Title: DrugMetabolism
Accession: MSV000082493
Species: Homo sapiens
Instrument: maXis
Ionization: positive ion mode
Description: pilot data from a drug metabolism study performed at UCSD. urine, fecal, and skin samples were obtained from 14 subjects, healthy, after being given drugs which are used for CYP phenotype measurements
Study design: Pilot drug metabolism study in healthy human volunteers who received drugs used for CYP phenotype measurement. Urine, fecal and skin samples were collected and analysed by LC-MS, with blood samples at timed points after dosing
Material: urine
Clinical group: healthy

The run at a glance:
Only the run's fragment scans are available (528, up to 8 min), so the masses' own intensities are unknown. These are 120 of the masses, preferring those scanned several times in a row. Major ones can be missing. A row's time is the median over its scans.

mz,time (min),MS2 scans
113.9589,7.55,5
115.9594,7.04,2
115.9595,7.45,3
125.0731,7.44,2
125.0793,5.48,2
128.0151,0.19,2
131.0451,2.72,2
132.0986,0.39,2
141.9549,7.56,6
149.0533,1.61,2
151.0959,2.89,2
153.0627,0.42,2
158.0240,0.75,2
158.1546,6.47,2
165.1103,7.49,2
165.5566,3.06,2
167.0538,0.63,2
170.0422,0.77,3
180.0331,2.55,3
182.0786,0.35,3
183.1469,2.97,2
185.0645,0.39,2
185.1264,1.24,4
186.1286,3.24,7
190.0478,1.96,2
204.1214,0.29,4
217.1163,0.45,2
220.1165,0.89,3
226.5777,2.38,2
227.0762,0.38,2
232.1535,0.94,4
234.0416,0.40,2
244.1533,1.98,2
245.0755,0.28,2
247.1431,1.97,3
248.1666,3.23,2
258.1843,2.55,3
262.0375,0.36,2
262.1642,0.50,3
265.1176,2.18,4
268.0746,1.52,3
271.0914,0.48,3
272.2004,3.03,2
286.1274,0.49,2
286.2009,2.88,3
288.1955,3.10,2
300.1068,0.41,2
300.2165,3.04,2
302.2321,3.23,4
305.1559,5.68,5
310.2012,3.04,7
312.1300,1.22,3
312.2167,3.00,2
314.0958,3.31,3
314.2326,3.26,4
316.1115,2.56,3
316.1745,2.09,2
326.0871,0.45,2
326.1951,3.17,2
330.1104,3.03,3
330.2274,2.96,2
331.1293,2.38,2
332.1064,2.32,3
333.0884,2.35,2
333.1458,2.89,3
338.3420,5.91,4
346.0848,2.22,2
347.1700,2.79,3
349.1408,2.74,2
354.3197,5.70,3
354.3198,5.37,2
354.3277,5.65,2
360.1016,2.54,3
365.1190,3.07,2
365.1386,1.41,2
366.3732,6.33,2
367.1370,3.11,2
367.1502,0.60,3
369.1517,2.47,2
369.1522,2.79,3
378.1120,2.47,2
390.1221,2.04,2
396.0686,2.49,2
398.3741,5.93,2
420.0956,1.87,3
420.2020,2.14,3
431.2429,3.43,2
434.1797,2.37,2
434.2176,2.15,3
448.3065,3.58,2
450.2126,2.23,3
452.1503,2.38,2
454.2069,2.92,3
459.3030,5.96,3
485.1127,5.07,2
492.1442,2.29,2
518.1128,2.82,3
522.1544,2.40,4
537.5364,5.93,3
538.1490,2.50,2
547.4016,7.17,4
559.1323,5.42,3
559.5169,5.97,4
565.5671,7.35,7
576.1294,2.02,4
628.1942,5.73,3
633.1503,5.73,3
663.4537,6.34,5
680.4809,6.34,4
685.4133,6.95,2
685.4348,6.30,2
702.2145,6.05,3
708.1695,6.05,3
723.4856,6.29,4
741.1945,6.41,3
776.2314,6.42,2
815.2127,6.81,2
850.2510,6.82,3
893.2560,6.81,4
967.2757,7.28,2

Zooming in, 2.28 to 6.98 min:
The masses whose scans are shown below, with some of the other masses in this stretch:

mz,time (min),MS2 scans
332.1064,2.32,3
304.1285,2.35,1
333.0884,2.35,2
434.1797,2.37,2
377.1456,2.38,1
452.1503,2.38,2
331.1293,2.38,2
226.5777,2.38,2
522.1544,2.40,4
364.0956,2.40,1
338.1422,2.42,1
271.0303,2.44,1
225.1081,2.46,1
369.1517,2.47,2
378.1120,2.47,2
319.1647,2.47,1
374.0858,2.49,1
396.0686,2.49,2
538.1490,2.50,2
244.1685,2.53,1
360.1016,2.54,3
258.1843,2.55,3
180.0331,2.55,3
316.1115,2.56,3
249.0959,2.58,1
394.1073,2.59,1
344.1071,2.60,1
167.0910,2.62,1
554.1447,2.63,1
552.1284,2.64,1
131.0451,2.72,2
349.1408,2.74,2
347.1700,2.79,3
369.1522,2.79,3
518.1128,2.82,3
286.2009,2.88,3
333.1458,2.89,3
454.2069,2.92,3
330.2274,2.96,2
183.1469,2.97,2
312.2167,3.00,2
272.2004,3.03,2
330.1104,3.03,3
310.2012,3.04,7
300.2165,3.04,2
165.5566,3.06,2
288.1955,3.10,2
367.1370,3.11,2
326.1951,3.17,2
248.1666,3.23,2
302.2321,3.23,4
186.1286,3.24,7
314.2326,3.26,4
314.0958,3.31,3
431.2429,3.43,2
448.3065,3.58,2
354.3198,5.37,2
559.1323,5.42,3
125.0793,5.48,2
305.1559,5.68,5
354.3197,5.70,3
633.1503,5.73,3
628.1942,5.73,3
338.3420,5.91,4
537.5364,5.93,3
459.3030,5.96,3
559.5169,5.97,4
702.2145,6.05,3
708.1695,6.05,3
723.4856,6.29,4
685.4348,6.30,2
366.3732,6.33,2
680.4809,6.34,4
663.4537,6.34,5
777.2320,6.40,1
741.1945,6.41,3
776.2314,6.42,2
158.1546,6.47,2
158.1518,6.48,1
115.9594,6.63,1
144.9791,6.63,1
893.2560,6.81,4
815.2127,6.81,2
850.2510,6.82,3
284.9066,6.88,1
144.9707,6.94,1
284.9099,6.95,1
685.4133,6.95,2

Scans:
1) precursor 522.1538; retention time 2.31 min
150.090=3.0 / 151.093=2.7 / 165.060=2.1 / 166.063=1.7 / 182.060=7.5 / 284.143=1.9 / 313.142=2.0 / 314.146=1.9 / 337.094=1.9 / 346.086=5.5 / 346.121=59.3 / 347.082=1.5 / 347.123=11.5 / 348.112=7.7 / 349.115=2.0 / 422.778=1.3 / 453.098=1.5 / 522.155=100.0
Ion C23H28N3O9S+, likely [M+H]+ of C23H27N3O9S; structure open. Estimated probability 0.73. Likely class: Organooxygen compounds.
Peak formulas, by exact mass: 150.090: C9H12NO+ | 346.121: C17H20N3O3S+ | 522.155: precursor

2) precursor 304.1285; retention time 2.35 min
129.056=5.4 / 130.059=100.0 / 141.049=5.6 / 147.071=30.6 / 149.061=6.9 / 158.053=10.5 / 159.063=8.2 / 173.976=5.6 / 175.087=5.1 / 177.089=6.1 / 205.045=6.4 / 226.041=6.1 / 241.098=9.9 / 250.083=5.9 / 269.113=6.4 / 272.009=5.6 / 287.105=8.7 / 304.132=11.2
[M+H]+ of C15H17N3O4; best candidate, uncertain: indol-3-ylacetylglutamine, NC(=O)CCC(NC(=O)Cc1c[nH]c2ccccc12)C(=O)O. Estimated probability 0.61. Likely class: Carboxylic acids and derivatives.
Peak formulas, by exact mass: 130.059: C4H8N3O2+ | 149.061: C9H9O2+ | 175.087: C10H11N2O+ | 241.098: C14H13N2O2+ (CH5NO2 lost) | 250.083: C11H12N3O4+ (C4H6 lost)
Ranked candidates for C15H17N3O4 [M+H]+: 61% indol-3-ylacetylglutamine, NC(=O)CCC(NC(=O)Cc1c[nH]c2ccccc12)C(=O)O | 5% NC(=O)CCC(NC(=O)Cc1cc2ccccc2[nH]1)C(=O)O | 34% not listed

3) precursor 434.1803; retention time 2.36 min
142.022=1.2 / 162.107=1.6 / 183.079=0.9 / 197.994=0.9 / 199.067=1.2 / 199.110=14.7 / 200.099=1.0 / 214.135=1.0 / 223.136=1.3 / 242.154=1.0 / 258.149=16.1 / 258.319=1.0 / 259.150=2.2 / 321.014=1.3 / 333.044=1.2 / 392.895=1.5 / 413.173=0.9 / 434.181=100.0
Precursor loses C6H8O6 to 258.149.

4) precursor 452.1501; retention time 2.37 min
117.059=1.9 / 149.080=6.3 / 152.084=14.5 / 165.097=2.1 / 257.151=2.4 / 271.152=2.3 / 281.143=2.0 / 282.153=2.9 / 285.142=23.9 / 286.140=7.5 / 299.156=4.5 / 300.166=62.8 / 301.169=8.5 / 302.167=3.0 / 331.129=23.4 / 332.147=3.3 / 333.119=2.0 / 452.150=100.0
Formula candidates: C20H26N3O7S+, score 0.09.

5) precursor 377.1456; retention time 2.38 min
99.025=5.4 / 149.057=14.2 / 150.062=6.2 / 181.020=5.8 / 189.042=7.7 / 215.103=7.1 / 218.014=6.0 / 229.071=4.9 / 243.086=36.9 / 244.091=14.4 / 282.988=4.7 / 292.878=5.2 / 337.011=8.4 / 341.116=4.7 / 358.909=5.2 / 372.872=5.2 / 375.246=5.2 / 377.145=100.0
[M+H]+ of C17H20N4O6; best candidate, uncertain: Riboflavin, Cc1cc2nc3c(=O)[nH]c(=O)nc-3n(CC(O)C(O)C(O)CO)c2cc1C. Estimated probability 0.64.
Peak formulas, by exact mass: 215.103: C9H15N2O4+ | 377.145: precursor
Ranked candidates for C17H20N4O6 [M+H]+: 64% Riboflavin, Cc1cc2nc3c(=O)[nH]c(=O)nc-3n(CC(O)C(O)C(O)CO)c2cc1C | 36% not listed

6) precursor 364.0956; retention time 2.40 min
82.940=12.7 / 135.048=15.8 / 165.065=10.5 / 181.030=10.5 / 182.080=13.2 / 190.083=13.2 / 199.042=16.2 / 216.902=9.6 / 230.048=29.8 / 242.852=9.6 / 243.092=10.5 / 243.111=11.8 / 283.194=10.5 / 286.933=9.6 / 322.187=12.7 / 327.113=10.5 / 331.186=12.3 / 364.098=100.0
Ion formula probably C16H18N3O5S+. Estimated probability 0.60.
Peak formulas, by exact mass: 135.048: C5H11O2S+ | 165.065: C8H9N2O2+ | 181.030: C9H9O2S+ | 182.080: C9H12NO3+ | 199.042: C9H11O3S+ | 230.048: C9H12NO4S+ | 243.111: C14H15N2O2+ | 364.098: precursor
Ranked candidates for C16H17N3O5S [M+H]+: 40% CC(CCc1ccc2c(c1)OCO2)=NN=C1NC(=O)CC(C(=O)O)S1 | 4% metcamifen, CNC(=O)Nc1ccc(S(=O)(=O)NC(=O)c2ccccc2OC)cc1 | 56% not listed

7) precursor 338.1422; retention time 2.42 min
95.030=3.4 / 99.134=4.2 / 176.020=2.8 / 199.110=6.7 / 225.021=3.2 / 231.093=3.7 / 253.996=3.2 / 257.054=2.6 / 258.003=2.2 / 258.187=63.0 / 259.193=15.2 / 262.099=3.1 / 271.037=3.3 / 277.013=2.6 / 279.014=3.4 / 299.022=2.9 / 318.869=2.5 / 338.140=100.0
Ion C17H24NO4S+, likely [M+H]+ of C17H23NO4S; structure open. This scan alone may not settle the call. Estimated probability 0.90.
Peak formulas, by exact mass: 199.110: C14H15O+ | 225.021: C10H9O4S+ | 258.187: C17H24NO+ (SO3 lost) | 338.140: precursor
Ranked candidates for C17H23NO4S [M+H]+: 13% CN1CCC23CCCCC2C1Cc1ccc(OS(=O)(=O)O)cc13 (in silico) | 87% not listed

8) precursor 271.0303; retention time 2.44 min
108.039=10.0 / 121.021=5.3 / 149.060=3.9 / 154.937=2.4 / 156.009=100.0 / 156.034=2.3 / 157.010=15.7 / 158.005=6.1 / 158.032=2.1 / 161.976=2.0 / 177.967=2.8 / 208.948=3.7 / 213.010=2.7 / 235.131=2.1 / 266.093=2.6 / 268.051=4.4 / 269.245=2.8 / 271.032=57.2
[M+H]+ of C9H10N4O2S2, probably sulfamethizole, Cc1nnc(NS(=O)(=O)c2ccc(N)cc2)s1. This scan alone may not settle the call. Estimated probability 0.76.
Ranked candidates for C9H10N4O2S2 [M+H]+: 76% sulfamethizole, Cc1nnc(NS(=O)(=O)c2ccc(N)cc2)s1 | 24% not listed

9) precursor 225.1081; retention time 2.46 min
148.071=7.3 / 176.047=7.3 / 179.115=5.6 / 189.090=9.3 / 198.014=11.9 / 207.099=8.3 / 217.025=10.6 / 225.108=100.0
The ion is C10H18NaO4+. This ion alone may not settle the call.

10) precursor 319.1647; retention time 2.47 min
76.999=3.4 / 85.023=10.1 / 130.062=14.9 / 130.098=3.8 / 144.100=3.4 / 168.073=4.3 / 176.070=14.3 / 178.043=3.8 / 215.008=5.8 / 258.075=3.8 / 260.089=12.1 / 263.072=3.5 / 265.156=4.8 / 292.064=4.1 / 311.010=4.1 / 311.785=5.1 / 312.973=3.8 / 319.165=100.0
Ion formula probably C17H23N2O4+. This scan alone may not settle the call.

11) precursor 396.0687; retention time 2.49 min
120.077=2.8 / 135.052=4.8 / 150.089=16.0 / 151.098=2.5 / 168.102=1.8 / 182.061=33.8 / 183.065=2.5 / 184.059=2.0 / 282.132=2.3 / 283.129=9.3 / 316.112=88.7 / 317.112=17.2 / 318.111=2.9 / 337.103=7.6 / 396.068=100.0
Ion C16H18N3O5S2+, likely [M+H]+ of C16H17N3O5S2; structure open. Estimated probability 0.83.
Peak formulas, by exact mass: 316.112: C16H18N3O2S+ (SO3 lost) | 317.112: C16H17N2O5+ (HNS2 lost) | 396.068: precursor
Ranked candidates for C16H17N3O5S2 [M+H]+: 18% COc1c(C)cnc(CSc2nc3ccc(OS(=O)(=O)O)cc3[nH]2)c1C (in silico) | 82% not listed

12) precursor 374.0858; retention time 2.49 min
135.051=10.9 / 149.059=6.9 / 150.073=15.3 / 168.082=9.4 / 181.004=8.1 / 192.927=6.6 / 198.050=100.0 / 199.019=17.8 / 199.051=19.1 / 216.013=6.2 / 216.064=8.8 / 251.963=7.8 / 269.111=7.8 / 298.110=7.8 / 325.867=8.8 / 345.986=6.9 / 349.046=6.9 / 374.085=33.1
Precursor loses C6H8O6 to 198.050.

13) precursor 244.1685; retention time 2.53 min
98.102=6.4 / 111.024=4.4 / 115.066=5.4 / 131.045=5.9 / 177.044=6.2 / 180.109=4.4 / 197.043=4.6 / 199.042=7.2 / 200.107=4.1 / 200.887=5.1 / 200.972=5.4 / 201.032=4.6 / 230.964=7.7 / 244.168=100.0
The ion is C16H22NO+. This scan alone may not settle the call.

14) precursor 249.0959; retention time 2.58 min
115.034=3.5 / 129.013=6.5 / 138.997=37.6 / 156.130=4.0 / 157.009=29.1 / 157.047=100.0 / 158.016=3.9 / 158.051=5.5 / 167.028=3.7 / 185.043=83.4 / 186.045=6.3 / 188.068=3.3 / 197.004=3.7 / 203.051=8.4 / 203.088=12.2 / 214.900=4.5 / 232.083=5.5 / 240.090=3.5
The ion is C10H17O7+. This scan alone may not settle the call. Some main peaks are unassigned, so the spectrum may be mixed.

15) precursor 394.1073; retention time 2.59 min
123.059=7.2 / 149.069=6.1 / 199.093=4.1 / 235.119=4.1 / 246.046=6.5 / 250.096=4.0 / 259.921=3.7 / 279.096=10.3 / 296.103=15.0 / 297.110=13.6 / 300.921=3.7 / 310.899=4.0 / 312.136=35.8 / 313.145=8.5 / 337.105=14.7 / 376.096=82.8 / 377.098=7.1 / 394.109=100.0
Ion formula probably C17H20N3O6S+. This ion alone may not settle the call. Estimated probability 0.54.
Peak formulas, by exact mass: 123.059: C3H11N2OS+ | 149.069: C8H9N2O+ | 250.096: C15H12N3O+ | 279.096: C13H15N2O5+ | 312.136: C17H18N3O3+ (H2O3S lost) | 376.096: C17H18N3O5S+ (H2O lost) | 394.109: precursor

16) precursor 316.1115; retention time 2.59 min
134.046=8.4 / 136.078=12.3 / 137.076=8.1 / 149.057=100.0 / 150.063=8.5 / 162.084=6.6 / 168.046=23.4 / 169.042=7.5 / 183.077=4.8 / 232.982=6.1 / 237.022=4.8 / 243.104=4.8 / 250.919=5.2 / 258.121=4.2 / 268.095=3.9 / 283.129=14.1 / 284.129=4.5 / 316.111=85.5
Ion C16H18N3O2S+, likely [M+H]+ of C16H17N3O2S; structure open. Estimated probability 0.93. Likely class: Benzimidazoles. This scan alone may not settle the call.
Peak formulas, by exact mass: 168.046: C8H10NOS+ | 169.042: C7H9N2OS+ | 258.121: C14H16N3O2+ (C2H2S lost) | 316.111: precursor

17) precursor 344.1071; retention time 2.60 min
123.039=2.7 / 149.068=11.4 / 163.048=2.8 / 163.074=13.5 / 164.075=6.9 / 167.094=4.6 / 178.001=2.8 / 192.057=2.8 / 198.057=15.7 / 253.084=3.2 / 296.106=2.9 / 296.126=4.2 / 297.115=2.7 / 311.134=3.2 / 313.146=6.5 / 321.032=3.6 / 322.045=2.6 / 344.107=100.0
[M+H-H2O]+ of C17H19N3O4S; best candidate, uncertain: 5-hydroxyomeprazole, COc1ccc2nc([S+]([O-])Cc3ncc(CO)c(OC)c3C)[nH]c2c1. This scan alone may not settle the call. Estimated probability 0.54.
Peak formulas, by exact mass: 163.048: C8H7N2O2+ | 192.057: C9H10N3S+ | 198.057: C9H12NO2S+ | 253.084: C16H13O3+ (CH5N3S lost) | 344.107: precursor
Ranked candidates for C17H19N3O4S [M+H-H2O]+: 54% 5-hydroxyomeprazole, COc1ccc2nc([S+]([O-])Cc3ncc(CO)c(OC)c3C)[nH]c2c1 | 3% COc1ccc2nc([S+]([O-])Cc3c(C)c(OC)c(C)c[n+]3[O-])[nH]c2c1 | 43% not listed

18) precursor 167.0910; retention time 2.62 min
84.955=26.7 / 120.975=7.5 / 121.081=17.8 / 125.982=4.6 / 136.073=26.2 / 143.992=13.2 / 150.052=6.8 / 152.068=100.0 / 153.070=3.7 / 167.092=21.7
Formula candidates: C6H15O5+, score 0.14.

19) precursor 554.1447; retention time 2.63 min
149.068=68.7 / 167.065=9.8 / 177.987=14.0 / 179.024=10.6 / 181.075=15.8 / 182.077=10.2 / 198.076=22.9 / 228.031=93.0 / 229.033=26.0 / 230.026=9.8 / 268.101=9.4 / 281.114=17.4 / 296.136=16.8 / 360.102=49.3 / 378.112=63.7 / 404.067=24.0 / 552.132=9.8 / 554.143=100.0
Ion formula probably C23H28N3O11S+. Estimated probability 0.58.
Peak formulas, by exact mass: 167.065: C4H11N2O5+ | 181.075: C12H9N2+ | 182.077: C4H12N3O5+ | 198.076: C9H12NO4+ | 228.031: C9H10NO4S+ | 554.143: precursor

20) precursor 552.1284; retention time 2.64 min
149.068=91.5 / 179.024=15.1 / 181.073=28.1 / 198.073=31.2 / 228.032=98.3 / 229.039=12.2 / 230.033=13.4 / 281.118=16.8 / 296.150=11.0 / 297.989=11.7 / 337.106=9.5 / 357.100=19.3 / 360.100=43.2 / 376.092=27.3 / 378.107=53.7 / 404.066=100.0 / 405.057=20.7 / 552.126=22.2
Ion C23H26N3O11S+, likely [M+H]+ of C23H25N3O11S; structure open. Estimated probability 0.78. Likely class: Benzimidazoles.
Peak formulas, by exact mass: 357.100: C16H21O7S+ | 552.126: precursor
Ranked candidates for C23H25N3O11S [M+H]+: 9% COc1ccc2nc(S(=O)Cc3ncc(C(=O)OC4OC(C(=O)O)C(O)C(O)C4O)c(OC)c3C)[nH]c2c1 (in silico) | 5% COc1ccc2nc(S(=O)Cc3ncc(C(=O)O)c(OC)c3C)n(C3OC(C(=O)O)C(O)C(O)C3O)c2c1 (in silico) | 86% not listed

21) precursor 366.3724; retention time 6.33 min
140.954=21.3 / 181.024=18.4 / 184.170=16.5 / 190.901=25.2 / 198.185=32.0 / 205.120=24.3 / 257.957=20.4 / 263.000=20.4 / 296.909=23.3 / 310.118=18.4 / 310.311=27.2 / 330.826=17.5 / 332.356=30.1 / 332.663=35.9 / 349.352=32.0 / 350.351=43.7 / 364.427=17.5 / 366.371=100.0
Ion formula probably C24H48NO+. This scan alone may not settle the call.

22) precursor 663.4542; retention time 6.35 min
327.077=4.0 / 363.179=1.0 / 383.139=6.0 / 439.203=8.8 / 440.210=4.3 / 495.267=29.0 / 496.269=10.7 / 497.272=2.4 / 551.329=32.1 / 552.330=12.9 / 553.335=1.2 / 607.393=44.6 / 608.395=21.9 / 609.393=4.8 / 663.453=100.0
[M+H]+, C42H63O4P, CC(C)(C)c1ccc(OP(=O)(Oc2ccc(C(C)(C)C)cc2C(C)(C)C)Oc2ccc(C(C)(C)C)cc2C(C)(C)C)c(C(C)(C)C)c1, Tris(2,4-di-tert-butylphenyl)phosphate [level 2]. Compound class: Organic phosphoric acids and derivatives.
Peak formulas, by exact mass: 383.139: C22H24O4P+ | 439.203: C26H32O4P+ | 495.267: C30H40O4P+ | 551.329: C34H48O4P+ | 607.393: C38H56O4P+ (C4H8 lost) | 663.453: precursor

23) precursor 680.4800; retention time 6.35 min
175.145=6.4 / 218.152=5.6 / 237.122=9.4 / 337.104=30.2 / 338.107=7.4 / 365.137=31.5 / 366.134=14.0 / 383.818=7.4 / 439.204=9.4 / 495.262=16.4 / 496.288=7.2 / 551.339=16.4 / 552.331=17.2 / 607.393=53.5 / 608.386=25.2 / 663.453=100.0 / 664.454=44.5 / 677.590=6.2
Comes out with scan 22, and the two masses fit one molecule, C42H63O4P, as [M+H]+ there and [M+NH4]+ here. The ion is then C42H67NO4P+.
Peak formulas, by exact mass: 218.152: C14H20NO+ | 237.122: C10H22O4P+ | 439.204: C26H32O4P+ | 495.262: C30H40O4P+ | 607.393: C38H56O4P+ (C4H11N lost) | 608.386: C37H55NO4P+ (C5H12 lost) | 663.453: C42H64O4P+ (NH3 lost)

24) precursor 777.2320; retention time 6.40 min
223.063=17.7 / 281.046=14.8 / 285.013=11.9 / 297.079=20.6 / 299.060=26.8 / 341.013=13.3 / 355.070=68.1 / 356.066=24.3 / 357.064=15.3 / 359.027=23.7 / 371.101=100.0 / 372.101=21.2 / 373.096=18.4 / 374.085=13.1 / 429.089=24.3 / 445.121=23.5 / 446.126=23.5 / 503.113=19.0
Likely siloxane background ion. This scan alone may not settle the call. Estimated probability 0.93.

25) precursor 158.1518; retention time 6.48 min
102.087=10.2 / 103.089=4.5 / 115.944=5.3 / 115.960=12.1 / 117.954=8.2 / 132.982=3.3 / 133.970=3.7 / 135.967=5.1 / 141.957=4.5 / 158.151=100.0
Likely inorganic or metal-containing ion. This scan alone may not settle the call. Estimated probability 0.74.

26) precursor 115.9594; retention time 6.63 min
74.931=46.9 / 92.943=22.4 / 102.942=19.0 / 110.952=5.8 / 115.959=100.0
Likely inorganic or metal-containing ion. Estimated probability 0.80.

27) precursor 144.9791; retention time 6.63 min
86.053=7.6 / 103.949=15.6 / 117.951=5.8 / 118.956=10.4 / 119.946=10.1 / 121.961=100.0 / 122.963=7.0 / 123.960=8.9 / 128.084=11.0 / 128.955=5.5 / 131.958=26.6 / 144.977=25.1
Likely inorganic or metal-containing ion. Estimated probability 0.80.

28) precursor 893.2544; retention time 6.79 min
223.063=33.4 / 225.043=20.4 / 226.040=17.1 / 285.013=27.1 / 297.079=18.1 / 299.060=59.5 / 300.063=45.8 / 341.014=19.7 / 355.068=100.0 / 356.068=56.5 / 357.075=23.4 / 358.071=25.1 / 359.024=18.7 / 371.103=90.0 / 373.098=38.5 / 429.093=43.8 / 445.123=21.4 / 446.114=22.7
Likely siloxane background ion. This scan alone may not settle the call. Estimated probability 0.93.

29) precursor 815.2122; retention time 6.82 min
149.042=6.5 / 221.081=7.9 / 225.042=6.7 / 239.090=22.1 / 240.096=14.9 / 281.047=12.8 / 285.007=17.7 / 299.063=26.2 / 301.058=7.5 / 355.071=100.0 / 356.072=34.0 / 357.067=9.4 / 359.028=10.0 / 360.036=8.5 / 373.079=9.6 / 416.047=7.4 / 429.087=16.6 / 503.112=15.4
Likely siloxane background ion. Estimated probability 0.95.

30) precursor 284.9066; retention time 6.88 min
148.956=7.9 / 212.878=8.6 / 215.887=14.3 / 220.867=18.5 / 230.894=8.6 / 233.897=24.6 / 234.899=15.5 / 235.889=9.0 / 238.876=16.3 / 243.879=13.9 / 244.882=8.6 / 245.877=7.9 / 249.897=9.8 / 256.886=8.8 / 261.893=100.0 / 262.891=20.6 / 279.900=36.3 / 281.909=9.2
Likely inorganic or metal-containing ion. Estimated probability 0.80.

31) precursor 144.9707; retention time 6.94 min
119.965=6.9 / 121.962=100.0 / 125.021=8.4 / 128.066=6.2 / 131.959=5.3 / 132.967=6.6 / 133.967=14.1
Likely inorganic or metal-containing ion. This scan alone may not settle the call. Estimated probability 0.65.

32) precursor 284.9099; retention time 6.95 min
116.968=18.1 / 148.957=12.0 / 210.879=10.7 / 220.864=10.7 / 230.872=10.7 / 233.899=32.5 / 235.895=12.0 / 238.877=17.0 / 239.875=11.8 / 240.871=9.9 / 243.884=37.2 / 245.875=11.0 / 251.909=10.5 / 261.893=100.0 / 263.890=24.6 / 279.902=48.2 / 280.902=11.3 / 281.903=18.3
Likely inorganic or metal-containing ion. This scan alone may not settle the call. Estimated probability 0.75.

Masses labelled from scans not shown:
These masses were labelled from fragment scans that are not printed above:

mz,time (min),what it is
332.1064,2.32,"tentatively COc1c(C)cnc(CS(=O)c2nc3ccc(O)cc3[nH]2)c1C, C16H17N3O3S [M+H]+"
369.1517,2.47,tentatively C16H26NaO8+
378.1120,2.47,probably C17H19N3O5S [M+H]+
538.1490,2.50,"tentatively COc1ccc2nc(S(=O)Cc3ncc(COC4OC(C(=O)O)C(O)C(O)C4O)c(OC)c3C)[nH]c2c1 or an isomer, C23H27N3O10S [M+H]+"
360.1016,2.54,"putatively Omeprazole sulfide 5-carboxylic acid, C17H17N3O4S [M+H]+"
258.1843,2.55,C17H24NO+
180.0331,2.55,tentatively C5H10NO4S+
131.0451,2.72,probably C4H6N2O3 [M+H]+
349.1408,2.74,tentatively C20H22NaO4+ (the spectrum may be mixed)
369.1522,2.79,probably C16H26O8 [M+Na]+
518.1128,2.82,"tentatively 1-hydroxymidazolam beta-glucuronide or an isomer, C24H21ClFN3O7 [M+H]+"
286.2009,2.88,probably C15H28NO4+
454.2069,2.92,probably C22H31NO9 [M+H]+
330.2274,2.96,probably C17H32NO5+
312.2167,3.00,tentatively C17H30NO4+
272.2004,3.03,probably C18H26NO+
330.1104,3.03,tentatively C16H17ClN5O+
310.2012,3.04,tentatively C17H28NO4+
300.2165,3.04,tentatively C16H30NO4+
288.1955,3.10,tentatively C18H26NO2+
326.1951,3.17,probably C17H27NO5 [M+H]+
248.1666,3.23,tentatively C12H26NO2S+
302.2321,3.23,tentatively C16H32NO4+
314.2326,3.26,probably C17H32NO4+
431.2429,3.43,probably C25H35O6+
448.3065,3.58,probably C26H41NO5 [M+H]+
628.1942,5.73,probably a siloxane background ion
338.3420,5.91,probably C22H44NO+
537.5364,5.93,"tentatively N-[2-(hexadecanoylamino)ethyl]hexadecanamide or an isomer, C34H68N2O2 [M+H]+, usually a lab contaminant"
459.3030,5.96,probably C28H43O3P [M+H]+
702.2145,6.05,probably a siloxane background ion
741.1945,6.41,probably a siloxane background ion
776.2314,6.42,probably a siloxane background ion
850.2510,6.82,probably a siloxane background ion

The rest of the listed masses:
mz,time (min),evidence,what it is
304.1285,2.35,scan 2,"tentatively indol-3-ylacetylglutamine, C15H17N3O4 [M+H]+"
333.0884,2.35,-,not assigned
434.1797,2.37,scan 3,not assigned
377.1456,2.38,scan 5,"tentatively Riboflavin, C17H20N4O6 [M+H]+"
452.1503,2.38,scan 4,not assigned
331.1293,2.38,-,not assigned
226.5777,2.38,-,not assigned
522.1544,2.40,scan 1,probably C23H27N3O9S [M+H]+
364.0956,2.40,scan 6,tentatively C16H18N3O5S+
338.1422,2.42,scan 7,probably C17H23NO4S [M+H]+
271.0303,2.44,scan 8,"likely sulfamethizole, C9H10N4O2S2 [M+H]+, often an added standard"
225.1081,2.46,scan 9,probably C10H18NaO4+
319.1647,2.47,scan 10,tentatively C17H23N2O4+
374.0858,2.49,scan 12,not assigned
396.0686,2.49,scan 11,probably C16H17N3O5S2 [M+H]+
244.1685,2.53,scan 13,probably C16H22NO+
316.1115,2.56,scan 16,probably C16H17N3O2S [M+H]+
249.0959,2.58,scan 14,probably C10H17O7+ (the spectrum may be mixed)
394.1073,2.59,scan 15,tentatively C17H20N3O6S+
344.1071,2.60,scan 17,"tentatively 5-hydroxyomeprazole, C17H19N3O4S [M+H-H2O]+"
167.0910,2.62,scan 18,not assigned
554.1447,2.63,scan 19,tentatively C23H28N3O11S+
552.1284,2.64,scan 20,probably C23H25N3O11S [M+H]+
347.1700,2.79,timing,probably [M+H]+ of the molecule that gives 369.1522 (C16H26O8)
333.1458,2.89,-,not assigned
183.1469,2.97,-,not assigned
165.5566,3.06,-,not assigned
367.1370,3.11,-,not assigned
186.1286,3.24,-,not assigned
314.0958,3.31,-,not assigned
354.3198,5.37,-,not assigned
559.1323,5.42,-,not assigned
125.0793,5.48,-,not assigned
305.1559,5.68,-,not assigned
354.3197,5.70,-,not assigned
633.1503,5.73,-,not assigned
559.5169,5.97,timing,"probably [M+Na]+ of the molecule that gives 537.5364 (tentatively N-[2-(hexadecanoylamino)ethyl]hexadecanamide or an isomer), usually a lab contaminant"
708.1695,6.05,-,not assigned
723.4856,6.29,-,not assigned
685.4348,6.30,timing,"probably [M+Na]+ of the molecule that gives 663.4537 (putatively Tris(2,4-di-tert-butylphenyl)phosphate), usually a lab contaminant"
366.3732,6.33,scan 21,tentatively C24H48NO+
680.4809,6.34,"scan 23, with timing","probably [M+NH4]+ of the molecule that gives 663.4537 (putatively Tris(2,4-di-tert-butylphenyl)phosphate), usually a lab contaminant"
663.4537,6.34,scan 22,"putatively Tris(2,4-di-tert-butylphenyl)phosphate, C42H63O4P [M+H]+, usually a lab contaminant"
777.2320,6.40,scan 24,probably a siloxane background ion
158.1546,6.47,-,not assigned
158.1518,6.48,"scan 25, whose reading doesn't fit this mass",not assigned
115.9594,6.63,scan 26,probably an inorganic or metal-containing ion
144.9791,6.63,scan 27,probably an inorganic or metal-containing ion
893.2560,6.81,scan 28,probably a siloxane background ion
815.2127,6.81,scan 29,probably a siloxane background ion
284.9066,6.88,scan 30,probably an inorganic or metal-containing ion
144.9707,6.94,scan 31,probably an inorganic or metal-containing ion
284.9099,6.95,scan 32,probably an inorganic or metal-containing ion
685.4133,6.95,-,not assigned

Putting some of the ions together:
- At 2.79 min, 2 masses probably come from one molecule, C16H26O8: 369.1522 [M+Na]+ and 347.1700 [M+H]+.
- At 5.93 min, 2 masses probably come from one molecule, tentatively N-[2-(hexadecanoylamino)ethyl]hexadecanamide or an isomer (C34H68N2O2), usually a lab contaminant: 537.5364 [M+H]+ and 559.5169 [M+Na]+.
- At 6.34 min, 3 masses probably come from one molecule, putatively Tris(2,4-di-tert-butylphenyl)phosphate (C42H63O4P), usually a lab contaminant: 663.4537 [M+H]+, 685.4348 [M+Na]+ and 680.4809 [M+NH4]+.